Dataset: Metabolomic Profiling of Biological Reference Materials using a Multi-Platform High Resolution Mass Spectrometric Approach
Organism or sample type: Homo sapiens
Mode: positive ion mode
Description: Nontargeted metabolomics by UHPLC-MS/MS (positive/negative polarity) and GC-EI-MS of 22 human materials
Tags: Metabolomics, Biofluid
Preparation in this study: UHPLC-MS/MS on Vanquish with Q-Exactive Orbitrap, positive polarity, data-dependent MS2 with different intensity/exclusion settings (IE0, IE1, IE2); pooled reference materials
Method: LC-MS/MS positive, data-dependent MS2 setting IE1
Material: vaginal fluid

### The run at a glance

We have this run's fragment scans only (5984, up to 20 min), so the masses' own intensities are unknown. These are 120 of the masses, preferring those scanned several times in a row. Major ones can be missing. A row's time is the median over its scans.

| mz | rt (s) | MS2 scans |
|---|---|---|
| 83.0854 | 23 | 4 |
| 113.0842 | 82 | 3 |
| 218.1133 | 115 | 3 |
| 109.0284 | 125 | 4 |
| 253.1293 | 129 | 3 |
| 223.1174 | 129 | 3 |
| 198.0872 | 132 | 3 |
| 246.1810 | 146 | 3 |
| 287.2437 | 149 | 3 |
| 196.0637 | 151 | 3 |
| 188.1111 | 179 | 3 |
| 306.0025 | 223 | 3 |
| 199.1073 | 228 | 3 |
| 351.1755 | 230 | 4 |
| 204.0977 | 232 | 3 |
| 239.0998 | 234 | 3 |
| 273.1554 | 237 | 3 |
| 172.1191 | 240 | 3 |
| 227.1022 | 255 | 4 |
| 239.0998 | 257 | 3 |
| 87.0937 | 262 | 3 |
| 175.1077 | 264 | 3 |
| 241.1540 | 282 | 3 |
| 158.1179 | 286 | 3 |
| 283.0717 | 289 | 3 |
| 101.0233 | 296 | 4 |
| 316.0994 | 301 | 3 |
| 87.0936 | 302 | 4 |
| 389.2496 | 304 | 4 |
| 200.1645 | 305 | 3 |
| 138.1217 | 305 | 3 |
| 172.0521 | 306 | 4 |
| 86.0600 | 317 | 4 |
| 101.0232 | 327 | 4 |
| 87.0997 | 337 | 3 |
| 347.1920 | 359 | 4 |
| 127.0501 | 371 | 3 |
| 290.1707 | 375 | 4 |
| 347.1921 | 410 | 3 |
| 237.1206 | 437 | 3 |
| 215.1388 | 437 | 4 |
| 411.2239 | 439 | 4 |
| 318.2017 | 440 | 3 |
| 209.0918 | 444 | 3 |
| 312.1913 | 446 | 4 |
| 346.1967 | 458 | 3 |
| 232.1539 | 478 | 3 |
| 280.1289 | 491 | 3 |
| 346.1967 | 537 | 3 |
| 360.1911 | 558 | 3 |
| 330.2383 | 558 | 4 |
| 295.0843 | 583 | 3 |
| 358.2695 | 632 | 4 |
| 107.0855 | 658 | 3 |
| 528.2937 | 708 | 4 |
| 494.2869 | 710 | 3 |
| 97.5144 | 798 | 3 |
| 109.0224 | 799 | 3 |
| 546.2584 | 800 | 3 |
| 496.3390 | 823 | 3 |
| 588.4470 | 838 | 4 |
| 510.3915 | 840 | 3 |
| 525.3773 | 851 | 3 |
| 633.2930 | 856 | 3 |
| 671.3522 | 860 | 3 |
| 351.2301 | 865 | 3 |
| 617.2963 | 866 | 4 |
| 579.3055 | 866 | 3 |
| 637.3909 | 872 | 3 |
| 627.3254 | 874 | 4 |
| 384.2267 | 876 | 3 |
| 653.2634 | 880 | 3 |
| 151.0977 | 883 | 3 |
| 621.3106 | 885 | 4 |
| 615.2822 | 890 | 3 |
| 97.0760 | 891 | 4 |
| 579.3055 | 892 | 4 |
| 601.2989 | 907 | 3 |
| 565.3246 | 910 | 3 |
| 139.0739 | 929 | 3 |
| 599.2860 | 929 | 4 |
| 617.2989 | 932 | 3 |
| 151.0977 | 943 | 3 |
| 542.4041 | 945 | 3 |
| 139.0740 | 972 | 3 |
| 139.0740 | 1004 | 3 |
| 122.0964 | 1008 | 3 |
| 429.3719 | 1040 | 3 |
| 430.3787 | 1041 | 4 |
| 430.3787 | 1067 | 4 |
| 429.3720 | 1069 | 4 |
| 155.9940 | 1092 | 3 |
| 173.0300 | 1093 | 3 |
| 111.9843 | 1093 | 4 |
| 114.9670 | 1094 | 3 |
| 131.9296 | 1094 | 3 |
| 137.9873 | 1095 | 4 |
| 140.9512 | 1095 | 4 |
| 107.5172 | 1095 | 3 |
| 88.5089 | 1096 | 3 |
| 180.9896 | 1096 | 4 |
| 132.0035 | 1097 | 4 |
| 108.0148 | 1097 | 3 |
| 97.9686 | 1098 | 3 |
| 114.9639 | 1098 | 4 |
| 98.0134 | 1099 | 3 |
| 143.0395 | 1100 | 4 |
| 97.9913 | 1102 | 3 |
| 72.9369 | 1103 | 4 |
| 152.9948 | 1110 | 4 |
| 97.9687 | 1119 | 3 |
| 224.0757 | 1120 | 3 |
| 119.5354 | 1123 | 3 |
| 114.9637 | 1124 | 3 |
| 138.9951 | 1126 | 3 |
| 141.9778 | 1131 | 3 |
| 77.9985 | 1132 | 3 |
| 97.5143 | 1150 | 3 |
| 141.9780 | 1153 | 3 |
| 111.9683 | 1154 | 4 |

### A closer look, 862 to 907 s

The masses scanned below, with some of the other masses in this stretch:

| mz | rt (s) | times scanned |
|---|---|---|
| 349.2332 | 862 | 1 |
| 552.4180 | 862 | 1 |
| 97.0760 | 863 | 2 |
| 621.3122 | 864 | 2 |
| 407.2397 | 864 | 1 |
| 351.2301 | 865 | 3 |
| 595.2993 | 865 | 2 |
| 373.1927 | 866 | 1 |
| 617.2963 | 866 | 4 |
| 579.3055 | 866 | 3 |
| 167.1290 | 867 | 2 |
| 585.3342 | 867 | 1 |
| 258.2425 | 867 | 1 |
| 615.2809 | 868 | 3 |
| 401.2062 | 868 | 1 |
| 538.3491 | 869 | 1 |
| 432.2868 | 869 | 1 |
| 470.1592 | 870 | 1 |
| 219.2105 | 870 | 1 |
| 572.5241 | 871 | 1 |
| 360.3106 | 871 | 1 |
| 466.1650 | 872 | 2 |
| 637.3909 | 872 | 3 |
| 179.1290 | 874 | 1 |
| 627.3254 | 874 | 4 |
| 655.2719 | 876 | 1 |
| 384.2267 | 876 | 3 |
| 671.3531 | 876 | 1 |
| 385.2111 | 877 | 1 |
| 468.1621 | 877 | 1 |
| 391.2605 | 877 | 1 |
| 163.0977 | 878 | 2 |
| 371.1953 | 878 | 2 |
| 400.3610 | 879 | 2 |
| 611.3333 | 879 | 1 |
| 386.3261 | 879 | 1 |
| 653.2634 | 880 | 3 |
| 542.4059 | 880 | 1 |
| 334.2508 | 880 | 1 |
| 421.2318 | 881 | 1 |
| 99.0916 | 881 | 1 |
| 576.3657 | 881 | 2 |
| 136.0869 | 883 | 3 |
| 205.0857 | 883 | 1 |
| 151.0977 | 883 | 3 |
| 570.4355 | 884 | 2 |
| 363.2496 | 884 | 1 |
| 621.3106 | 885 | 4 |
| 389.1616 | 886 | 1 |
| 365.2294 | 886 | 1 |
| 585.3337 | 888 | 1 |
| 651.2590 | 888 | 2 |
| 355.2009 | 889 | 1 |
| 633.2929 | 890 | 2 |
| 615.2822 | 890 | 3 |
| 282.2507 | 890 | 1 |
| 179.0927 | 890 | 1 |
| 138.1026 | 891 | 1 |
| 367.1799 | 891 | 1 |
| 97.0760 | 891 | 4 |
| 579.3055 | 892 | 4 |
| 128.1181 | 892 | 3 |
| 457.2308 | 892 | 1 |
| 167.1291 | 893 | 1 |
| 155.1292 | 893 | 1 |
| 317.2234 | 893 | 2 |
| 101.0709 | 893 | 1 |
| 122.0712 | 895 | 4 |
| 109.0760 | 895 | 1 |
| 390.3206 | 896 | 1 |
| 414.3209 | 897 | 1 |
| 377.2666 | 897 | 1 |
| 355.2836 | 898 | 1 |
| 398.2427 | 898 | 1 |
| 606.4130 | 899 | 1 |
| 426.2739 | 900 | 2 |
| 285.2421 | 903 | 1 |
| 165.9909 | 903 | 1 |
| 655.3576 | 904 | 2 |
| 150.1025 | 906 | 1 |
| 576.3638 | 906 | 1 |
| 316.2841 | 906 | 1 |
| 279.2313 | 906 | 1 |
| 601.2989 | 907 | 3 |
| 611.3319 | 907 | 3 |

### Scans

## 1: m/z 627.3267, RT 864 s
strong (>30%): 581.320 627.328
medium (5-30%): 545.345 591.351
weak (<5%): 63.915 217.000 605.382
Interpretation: Neutral losses: HCl to 591.351, CH2O2 to 581.320. No formula scored well. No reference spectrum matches.

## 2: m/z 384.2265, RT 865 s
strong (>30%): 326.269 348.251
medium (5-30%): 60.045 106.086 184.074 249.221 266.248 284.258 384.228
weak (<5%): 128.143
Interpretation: Best ion formula, uncertain: C19H36ClNNaO3+. Confidence 0.60.
Peaks:
m/z 60.045 C2H6NO+
m/z 106.086 C4H12NO2+
m/z 128.143 C8H18N+
m/z 249.221 C17H29O+
m/z 266.248 C17H32NO+
m/z 284.258 C17H34NO2+
m/z 326.269 C19H36NO3+
m/z 348.251 C19H35NNaO3+
m/z 384.228 C19H36ClNNaO3+ (precursor)

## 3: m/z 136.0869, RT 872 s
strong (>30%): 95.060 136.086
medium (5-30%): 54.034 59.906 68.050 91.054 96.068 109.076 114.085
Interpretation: Ion formula C7H10N3+; adduct and structure open. Confidence 1.00.
Peaks:
m/z 54.034 C3H4N+
m/z 68.050 C4H6N+
m/z 95.060 C5H7N2+
m/z 109.076 C6H9N2+
m/z 136.086 C7H10N3+ (precursor)

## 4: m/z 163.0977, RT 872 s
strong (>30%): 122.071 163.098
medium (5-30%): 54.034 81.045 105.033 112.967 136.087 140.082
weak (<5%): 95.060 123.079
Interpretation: Ion formula C8H11N4+; adduct and structure open. Confidence 1.00.
Peaks:
m/z 54.034 C3H4N+
m/z 81.045 C4H5N2+
m/z 95.060 C5H7N2+
m/z 122.071 C6H8N3+
m/z 123.079 C6H9N3+•
m/z 136.087 C7H10N3+
m/z 163.098 C8H11N4+ (precursor)

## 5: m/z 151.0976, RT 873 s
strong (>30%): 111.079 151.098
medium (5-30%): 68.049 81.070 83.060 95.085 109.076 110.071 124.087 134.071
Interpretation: Ion formula C7H11N4+; adduct and structure open. Confidence 0.99.
Peaks:
m/z 68.049 C4H6N+
m/z 83.060 C4H7N2+
m/z 109.076 C6H9N2+
m/z 110.071 C5H8N3+
m/z 124.087 C6H10N3+
m/z 134.071 C7H8N3+
m/z 151.098 C7H11N4+ (precursor)

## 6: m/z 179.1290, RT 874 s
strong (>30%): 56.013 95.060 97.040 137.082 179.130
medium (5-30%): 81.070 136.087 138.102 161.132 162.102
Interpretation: Ion formula C9H15N4+; adduct and structure open. Confidence 0.99.
Peaks:
m/z 81.070 C6H9+
m/z 95.060 C5H7N2+
m/z 136.087 C7H10N3+
m/z 137.082 C6H9N4+
m/z 138.102 C7H12N3+
m/z 162.102 C9H12N3+
m/z 179.130 C9H15N4+ (precursor)

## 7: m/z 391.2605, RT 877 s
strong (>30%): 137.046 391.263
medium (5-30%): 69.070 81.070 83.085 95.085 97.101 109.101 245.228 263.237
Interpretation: Best ion formula, uncertain: C22H40KO3+. Another ion of the same compound would help confirm this. Confidence 0.70.
Peaks:
m/z 69.070 C5H9+
m/z 81.070 C6H9+
m/z 83.085 C6H11+
m/z 95.085 C7H11+
m/z 97.101 C7H13+
m/z 109.101 C8H13+
m/z 263.237 C18H31O+
m/z 391.263 C22H40KO3+ (precursor)

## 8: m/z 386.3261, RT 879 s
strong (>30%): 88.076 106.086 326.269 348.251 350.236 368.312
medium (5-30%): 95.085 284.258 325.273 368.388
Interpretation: Ion formula C22H44NO4+; adduct and structure open. Confidence 0.97. Class: Fatty Acyls.
Peaks:
m/z 88.076 C4H10NO+
m/z 95.085 C7H11+
m/z 106.086 C4H12NO2+
m/z 284.258 C17H34NO2+
m/z 325.273 C20H37O3+
m/z 326.269 C19H36NO3+

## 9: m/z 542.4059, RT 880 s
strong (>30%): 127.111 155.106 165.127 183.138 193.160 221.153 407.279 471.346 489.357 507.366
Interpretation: Likely formula C30H52O7 ([M+NH4]+, ion C30H56NO7+). Confidence 0.94. Class: Prenol lipids.
Peaks:
m/z 127.111 C8H15O+
m/z 155.106 C9H15O2+
m/z 165.127 C11H17O+
m/z 183.138 C11H19O2+
m/z 193.160 C13H21O+
m/z 221.153 C14H21O2+
m/z 471.346 C30H47O4+
m/z 489.357 C30H49O5+
m/z 507.366 C30H51O6+

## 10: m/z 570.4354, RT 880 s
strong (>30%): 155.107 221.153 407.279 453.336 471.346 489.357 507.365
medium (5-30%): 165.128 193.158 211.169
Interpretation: Likely formula C32H56O7 ([M+NH4]+, ion C32H60NO7+). Confidence 0.76.
Peaks:
m/z 155.107 C9H15O2+
m/z 165.128 C11H17O+
m/z 193.158 C13H21O+
m/z 211.169 C13H23O2+
m/z 221.153 C14H21O2+
m/z 453.336 C30H45O3+
m/z 471.346 C30H47O4+
m/z 489.357 C30H49O5+

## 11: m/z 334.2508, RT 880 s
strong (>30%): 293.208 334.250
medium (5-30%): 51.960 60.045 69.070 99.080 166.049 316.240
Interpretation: Low-mass fragments fit 69.070 C5H9+, 60.045 C2H6NO+. No formula scored well. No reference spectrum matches.

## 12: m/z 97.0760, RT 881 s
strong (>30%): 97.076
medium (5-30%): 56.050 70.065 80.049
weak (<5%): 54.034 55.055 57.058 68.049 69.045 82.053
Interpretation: Ion formula C5H9N2+; adduct and structure open. Confidence 1.00.
Peaks:
m/z 54.034 C3H4N+
m/z 55.055 C4H7+
m/z 56.050 C3H6N+
m/z 68.049 C4H6N+
m/z 69.045 C3H5N2+
m/z 70.065 C4H8N+
m/z 80.049 C5H6N+
m/z 97.076 C5H9N2+ (precursor)

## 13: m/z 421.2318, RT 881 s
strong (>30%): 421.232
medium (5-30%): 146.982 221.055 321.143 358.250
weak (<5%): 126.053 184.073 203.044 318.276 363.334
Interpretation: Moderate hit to Tri(butoxyethyl)phosphate, CCCCOCCOP(=O)(OCCOCCCC)OCCOCCCC; C18H39O7P as [M+Na]+. The formula is firmer than the structure.
Peaks:
m/z 146.982 C2H5NaO4P+
m/z 203.044 C6H13NaO4P+
m/z 221.055 C6H15NaO5P+
m/z 321.143 C12H27NaO6P+
m/z 421.232 C18H39NaO7P+ (precursor)

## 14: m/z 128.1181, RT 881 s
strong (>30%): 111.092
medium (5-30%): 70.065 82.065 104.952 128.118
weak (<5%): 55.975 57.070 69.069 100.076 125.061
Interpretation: Ion formula C6H14N3+; adduct and structure open. Confidence 1.00.
Peaks:
m/z 69.069 C5H9+
m/z 70.065 C4H8N+
m/z 82.065 C5H8N+
m/z 111.092 C6H11N2+
m/z 128.118 C6H14N3+ (precursor)

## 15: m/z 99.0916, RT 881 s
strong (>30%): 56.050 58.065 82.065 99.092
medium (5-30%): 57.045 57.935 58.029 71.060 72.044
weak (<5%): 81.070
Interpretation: Ion formula C5H11N2+; adduct and structure open. Confidence 0.99.
Peaks:
m/z 56.050 C3H6N+
m/z 57.045 C2H5N2+
m/z 58.065 C3H8N+
m/z 71.060 C3H7N2+
m/z 82.065 C5H8N+
m/z 99.092 C5H11N2+ (precursor)

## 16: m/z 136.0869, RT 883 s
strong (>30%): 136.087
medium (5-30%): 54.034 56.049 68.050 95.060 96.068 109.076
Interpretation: Ion formula C7H10N3+; adduct and structure open. Confidence 1.00.
Peaks:
m/z 54.034 C3H4N+
m/z 56.049 C3H6N+
m/z 68.050 C4H6N+
m/z 95.060 C5H7N2+
m/z 109.076 C6H9N2+
m/z 136.087 C7H10N3+ (precursor)

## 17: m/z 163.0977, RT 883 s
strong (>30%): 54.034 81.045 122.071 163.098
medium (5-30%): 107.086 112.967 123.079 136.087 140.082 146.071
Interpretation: Ion formula C8H11N4+; adduct and structure open. Confidence 1.00.
Peaks:
m/z 54.034 C3H4N+
m/z 81.045 C4H5N2+
m/z 122.071 C6H8N3+
m/z 123.079 C6H9N3+•
m/z 136.087 C7H10N3+
m/z 146.071 C8H8N3+
m/z 163.098 C8H11N4+ (precursor)

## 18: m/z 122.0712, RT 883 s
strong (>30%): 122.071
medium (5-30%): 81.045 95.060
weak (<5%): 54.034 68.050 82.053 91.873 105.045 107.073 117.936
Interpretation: Ion formula C6H8N3+; adduct and structure open. Confidence 1.00.
Peaks:
m/z 54.034 C3H4N+
m/z 68.050 C4H6N+
m/z 81.045 C4H5N2+
m/z 95.060 C5H7N2+
m/z 105.045 C6H5N2+
m/z 122.071 C6H8N3+ (precursor)

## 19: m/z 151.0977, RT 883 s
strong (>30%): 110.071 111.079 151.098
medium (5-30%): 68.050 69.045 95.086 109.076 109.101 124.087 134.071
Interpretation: Ion formula C7H11N4+; adduct and structure open. Confidence 1.00.
Peaks:
m/z 68.050 C4H6N+
m/z 69.045 C3H5N2+
m/z 109.076 C6H9N2+
m/z 110.071 C5H8N3+
m/z 124.087 C6H10N3+
m/z 134.071 C7H8N3+
m/z 151.098 C7H11N4+ (precursor)

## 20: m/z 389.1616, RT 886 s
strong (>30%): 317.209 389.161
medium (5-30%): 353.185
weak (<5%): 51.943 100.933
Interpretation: Best ion formula, uncertain: C21H26ClN2O3+.

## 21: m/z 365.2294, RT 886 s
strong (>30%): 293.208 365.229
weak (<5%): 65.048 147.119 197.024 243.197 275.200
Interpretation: Best ion formula, uncertain: C19H34NaO5+. Confidence 0.51.
Structure candidates for C19H34O5 [M+Na]+, most likely first:
12% [(Z)-10-oxo-13-propoxytridec-3-en-6-yl] 2-hydroxypropanoate, CCC=CCC(CCCC(=O)CCCOCCC)OC(=O)C(C)O
88% other
Peaks:
m/z 275.200 C18H27O2+
m/z 293.208 C16H30NaO3+
m/z 365.229 C19H34NaO5+ (precursor)

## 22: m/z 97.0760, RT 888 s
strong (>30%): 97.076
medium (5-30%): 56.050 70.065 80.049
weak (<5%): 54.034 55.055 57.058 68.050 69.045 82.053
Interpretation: Ion formula C5H9N2+; adduct and structure open. Confidence 1.00.
Peaks:
m/z 54.034 C3H4N+
m/z 55.055 C4H7+
m/z 56.050 C3H6N+
m/z 68.050 C4H6N+
m/z 69.045 C3H5N2+
m/z 70.065 C4H8N+
m/z 80.049 C5H6N+
m/z 97.076 C5H9N2+ (precursor)

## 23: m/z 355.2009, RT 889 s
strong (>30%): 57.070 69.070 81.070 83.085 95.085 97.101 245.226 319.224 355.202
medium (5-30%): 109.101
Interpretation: Neutral losses: HCl to 319.224. Low-mass fragments fit 109.101 C8H13+, 97.101 C7H13+, 95.085 C7H11+, 83.085 C6H11+, 81.070 C6H9+, 69.070 C5H9+, 57.070 C4H9+. No formula scored well. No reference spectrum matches.

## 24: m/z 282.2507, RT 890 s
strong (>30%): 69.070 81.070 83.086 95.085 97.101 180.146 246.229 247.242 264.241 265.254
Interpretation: Best ion formula, uncertain: C18H33O2+. The selected precursor is its M+1 isotope peak.

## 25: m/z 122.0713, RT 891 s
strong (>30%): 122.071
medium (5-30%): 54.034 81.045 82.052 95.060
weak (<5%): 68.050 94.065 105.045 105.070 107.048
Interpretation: Ion formula C6H8N3+; adduct and structure open. Confidence 1.00.
Peaks:
m/z 54.034 C3H4N+
m/z 68.050 C4H6N+
m/z 81.045 C4H5N2+
m/z 95.060 C5H7N2+
m/z 105.045 C6H5N2+
m/z 107.048 C5H5N3+•
m/z 122.071 C6H8N3+ (precursor)

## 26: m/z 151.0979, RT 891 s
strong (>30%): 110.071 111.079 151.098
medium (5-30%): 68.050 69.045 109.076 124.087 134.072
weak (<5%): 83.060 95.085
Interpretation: Ion formula C7H11N4+; adduct and structure open. Confidence 0.99.
Peaks:
m/z 68.050 C4H6N+
m/z 69.045 C3H5N2+
m/z 83.060 C4H7N2+
m/z 109.076 C6H9N2+
m/z 110.071 C5H8N3+
m/z 124.087 C6H10N3+
m/z 134.072 C7H8N3+
m/z 151.098 C7H11N4+ (precursor)

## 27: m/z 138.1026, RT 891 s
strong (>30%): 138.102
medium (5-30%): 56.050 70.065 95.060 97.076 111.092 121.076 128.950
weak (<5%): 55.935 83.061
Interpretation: Ion formula C7H12N3+; adduct and structure open. Confidence 0.98.
Peaks:
m/z 56.050 C3H6N+
m/z 70.065 C4H8N+
m/z 83.061 C4H7N2+
m/z 95.060 C5H7N2+
m/z 97.076 C5H9N2+
m/z 111.092 C6H11N2+
m/z 121.076 C7H9N2+
m/z 138.102 C7H12N3+ (precursor)

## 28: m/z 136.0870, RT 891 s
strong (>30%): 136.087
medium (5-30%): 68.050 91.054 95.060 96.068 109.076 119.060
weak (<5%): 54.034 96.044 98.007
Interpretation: Ion formula C7H10N3+; adduct and structure open. Confidence 1.00.
Peaks:
m/z 54.034 C3H4N+
m/z 68.050 C4H6N+
m/z 95.060 C5H7N2+
m/z 109.076 C6H9N2+
m/z 119.060 C7H7N2+
m/z 136.087 C7H10N3+ (precursor)

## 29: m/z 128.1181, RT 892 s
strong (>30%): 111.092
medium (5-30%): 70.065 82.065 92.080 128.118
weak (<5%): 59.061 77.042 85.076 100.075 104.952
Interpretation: Ion formula C6H14N3+; adduct and structure open. Confidence 1.00.
Structure candidates for C6H13N3 [M+H]+, most likely first:
10% (2-methyl-1,4,5,6-tetrahydropyrimidin-6-yl)methanamine, CC1=NCCC(CN)N1
6% 3-(3-aminopropylamino)propanenitrile, N#CCCNCCCN
84% other
Peaks:
m/z 70.065 C4H8N+
m/z 82.065 C5H8N+
m/z 85.076 C4H9N2+
m/z 111.092 C6H11N2+
m/z 128.118 C6H14N3+ (precursor)

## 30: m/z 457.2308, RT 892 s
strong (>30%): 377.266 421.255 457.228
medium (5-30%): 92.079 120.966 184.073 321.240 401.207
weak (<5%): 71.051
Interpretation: Neutral losses: HCl to 421.255, HPO3 to 377.266. No formula scored well. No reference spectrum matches.

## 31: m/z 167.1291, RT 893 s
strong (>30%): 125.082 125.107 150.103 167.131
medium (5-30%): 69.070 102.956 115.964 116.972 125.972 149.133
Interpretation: Ion formula C8H15N4+; adduct and structure open. Confidence 0.98.
Peaks:
m/z 69.070 C5H9+
m/z 125.082 C5H9N4+
m/z 125.107 C7H13N2+
m/z 150.103 C8H12N3+
m/z 167.131 C8H15N4+ (precursor)

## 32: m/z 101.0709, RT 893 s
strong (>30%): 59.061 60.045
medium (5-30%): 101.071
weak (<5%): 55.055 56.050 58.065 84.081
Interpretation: Ion formula C4H9N2O+; adduct and structure open. Confidence 1.00.
Peaks:
m/z 56.050 C3H6N+
m/z 59.061 C2H7N2+
m/z 60.045 C2H6NO+
m/z 101.071 C4H9N2O+ (precursor)

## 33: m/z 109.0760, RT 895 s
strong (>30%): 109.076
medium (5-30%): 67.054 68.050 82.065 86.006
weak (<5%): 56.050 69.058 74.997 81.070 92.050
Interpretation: Ion formula C6H9N2+; adduct and structure open. Confidence 1.00.
Peaks:
m/z 56.050 C3H6N+
m/z 67.054 C5H7+
m/z 68.050 C4H6N+
m/z 82.065 C5H8N+
m/z 92.050 C6H6N+
m/z 109.076 C6H9N2+ (precursor)

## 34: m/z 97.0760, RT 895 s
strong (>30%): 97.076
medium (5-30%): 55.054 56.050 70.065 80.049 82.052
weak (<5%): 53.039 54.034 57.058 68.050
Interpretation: Ion formula C5H9N2+; adduct and structure open. Confidence 1.00.
Peaks:
m/z 53.039 C4H5+
m/z 54.034 C3H4N+
m/z 55.054 C4H7+
m/z 56.050 C3H6N+
m/z 68.050 C4H6N+
m/z 70.065 C4H8N+
m/z 80.049 C5H6N+
m/z 97.076 C5H9N2+ (precursor)

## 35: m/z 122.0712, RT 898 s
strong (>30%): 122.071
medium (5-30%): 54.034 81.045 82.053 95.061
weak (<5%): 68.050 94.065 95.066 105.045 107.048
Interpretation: Ion formula C6H8N3+; adduct and structure open. Confidence 1.00.
Peaks:
m/z 54.034 C3H4N+
m/z 68.050 C4H6N+
m/z 81.045 C4H5N2+
m/z 95.061 C5H7N2+
m/z 105.045 C6H5N2+
m/z 107.048 C5H5N3+•
m/z 122.071 C6H8N3+ (precursor)

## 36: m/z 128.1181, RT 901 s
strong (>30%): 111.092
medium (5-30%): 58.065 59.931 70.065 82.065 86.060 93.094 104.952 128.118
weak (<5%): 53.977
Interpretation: Ion formula C6H14N3+; adduct and structure open. Confidence 1.00.
Peaks:
m/z 58.065 C3H8N+
m/z 70.065 C4H8N+
m/z 82.065 C5H8N+
m/z 111.092 C6H11N2+
m/z 128.118 C6H14N3+ (precursor)

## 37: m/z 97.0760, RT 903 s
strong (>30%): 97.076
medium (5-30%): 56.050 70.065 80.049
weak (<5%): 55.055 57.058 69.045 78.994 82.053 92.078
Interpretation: Ion formula C5H9N2+; adduct and structure open. Confidence 1.00.
Peaks:
m/z 55.055 C4H7+
m/z 56.050 C3H6N+
m/z 69.045 C3H5N2+
m/z 70.065 C4H8N+
m/z 80.049 C5H6N+
m/z 97.076 C5H9N2+ (precursor)

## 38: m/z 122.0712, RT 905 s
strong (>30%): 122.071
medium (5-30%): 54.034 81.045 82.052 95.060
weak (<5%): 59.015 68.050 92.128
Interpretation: Ion formula C6H8N3+; adduct and structure open. Confidence 1.00.
Peaks:
m/z 54.034 C3H4N+
m/z 68.050 C4H6N+
m/z 81.045 C4H5N2+
m/z 95.060 C5H7N2+
m/z 122.071 C6H8N3+ (precursor)

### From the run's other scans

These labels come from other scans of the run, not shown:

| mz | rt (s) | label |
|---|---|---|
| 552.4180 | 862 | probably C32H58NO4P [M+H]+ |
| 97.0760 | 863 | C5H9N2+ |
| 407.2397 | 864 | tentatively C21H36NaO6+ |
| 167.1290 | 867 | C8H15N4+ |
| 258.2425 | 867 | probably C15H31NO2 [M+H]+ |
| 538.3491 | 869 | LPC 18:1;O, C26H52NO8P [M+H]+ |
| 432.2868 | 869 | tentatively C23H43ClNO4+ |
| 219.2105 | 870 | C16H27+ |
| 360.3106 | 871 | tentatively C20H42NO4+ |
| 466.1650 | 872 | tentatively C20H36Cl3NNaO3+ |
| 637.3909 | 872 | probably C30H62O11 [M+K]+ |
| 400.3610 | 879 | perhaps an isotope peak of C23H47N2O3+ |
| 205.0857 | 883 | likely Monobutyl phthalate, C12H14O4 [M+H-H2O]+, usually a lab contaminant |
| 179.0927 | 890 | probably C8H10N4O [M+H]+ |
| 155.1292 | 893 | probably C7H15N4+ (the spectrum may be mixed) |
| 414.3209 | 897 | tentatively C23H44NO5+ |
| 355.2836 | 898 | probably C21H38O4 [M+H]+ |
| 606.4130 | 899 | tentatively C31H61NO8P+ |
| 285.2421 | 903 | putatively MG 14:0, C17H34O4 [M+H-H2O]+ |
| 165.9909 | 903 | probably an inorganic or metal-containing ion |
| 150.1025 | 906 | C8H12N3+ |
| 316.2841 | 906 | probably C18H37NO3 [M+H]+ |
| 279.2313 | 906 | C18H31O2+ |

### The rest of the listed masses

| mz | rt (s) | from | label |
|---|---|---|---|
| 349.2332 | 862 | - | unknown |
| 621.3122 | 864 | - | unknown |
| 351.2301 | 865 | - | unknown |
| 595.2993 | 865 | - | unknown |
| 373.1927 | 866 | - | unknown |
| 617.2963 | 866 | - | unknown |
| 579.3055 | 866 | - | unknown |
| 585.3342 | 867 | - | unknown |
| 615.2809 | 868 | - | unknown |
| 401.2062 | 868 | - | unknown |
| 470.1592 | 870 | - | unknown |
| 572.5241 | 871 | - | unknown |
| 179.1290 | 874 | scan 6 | C9H15N4+ |
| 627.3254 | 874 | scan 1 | unknown |
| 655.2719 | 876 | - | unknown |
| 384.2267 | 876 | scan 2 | tentatively C19H36ClNNaO3+ |
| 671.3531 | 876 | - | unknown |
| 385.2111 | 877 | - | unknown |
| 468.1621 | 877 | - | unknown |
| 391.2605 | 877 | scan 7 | tentatively C22H40KO3+ |
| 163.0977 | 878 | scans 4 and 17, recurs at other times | C8H11N4+ (perhaps background, or a peak's tail) |
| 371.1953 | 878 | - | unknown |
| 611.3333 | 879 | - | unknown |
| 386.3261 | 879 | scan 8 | C22H44NO4+ |
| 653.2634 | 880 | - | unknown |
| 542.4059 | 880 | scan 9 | probably C30H52O7 [M+NH4]+ |
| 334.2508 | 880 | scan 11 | unknown |
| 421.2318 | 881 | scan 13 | tentatively Tri(butoxyethyl)phosphate or an isomer, C18H39O7P [M+Na]+, usually a lab contaminant |
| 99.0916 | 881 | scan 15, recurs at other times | C5H11N2+ (perhaps background, or a peak's tail) |
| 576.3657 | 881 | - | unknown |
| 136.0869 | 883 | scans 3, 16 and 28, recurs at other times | C7H10N3+ (perhaps background, or a peak's tail) |
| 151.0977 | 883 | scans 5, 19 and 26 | C7H11N4+ |
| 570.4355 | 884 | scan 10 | probably C32H56O7 [M+NH4]+ |
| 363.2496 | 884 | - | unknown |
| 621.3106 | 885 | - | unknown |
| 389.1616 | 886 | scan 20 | tentatively C21H26ClN2O3+ |
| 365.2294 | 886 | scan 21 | tentatively C19H34NaO5+ |
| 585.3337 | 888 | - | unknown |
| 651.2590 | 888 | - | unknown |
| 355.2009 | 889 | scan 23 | unknown |
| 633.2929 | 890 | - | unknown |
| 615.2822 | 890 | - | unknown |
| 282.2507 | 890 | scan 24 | perhaps an isotope peak of C18H33O2+ |
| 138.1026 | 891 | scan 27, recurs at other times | C7H12N3+ (perhaps background, or a peak's tail) |
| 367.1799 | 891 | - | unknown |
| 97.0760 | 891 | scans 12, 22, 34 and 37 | C5H9N2+ |
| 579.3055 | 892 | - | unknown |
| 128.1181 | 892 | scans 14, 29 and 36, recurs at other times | C6H14N3+ (perhaps background, or a peak's tail) |
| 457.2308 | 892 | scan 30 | unknown |
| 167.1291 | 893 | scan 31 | C8H15N4+ |
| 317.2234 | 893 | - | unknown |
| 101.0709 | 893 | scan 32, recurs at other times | C4H9N2O+ (perhaps background, or a peak's tail) |
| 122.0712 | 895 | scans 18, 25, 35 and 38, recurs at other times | C6H8N3+ (perhaps background, or a peak's tail) |
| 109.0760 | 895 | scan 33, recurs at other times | C6H9N2+ (perhaps background, or a peak's tail) |
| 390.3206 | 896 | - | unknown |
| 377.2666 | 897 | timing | probably [M+Na]+ of the molecule that gives 355.2836 (C21H38O4) |
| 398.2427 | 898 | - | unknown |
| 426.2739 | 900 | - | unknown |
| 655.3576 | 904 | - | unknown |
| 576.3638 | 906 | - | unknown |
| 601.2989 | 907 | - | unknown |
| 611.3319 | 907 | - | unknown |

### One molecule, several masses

- At 898 s, 2 masses probably come from one molecule, C21H38O4: 355.2836 [M+H]+ and 377.2666 [M+Na]+.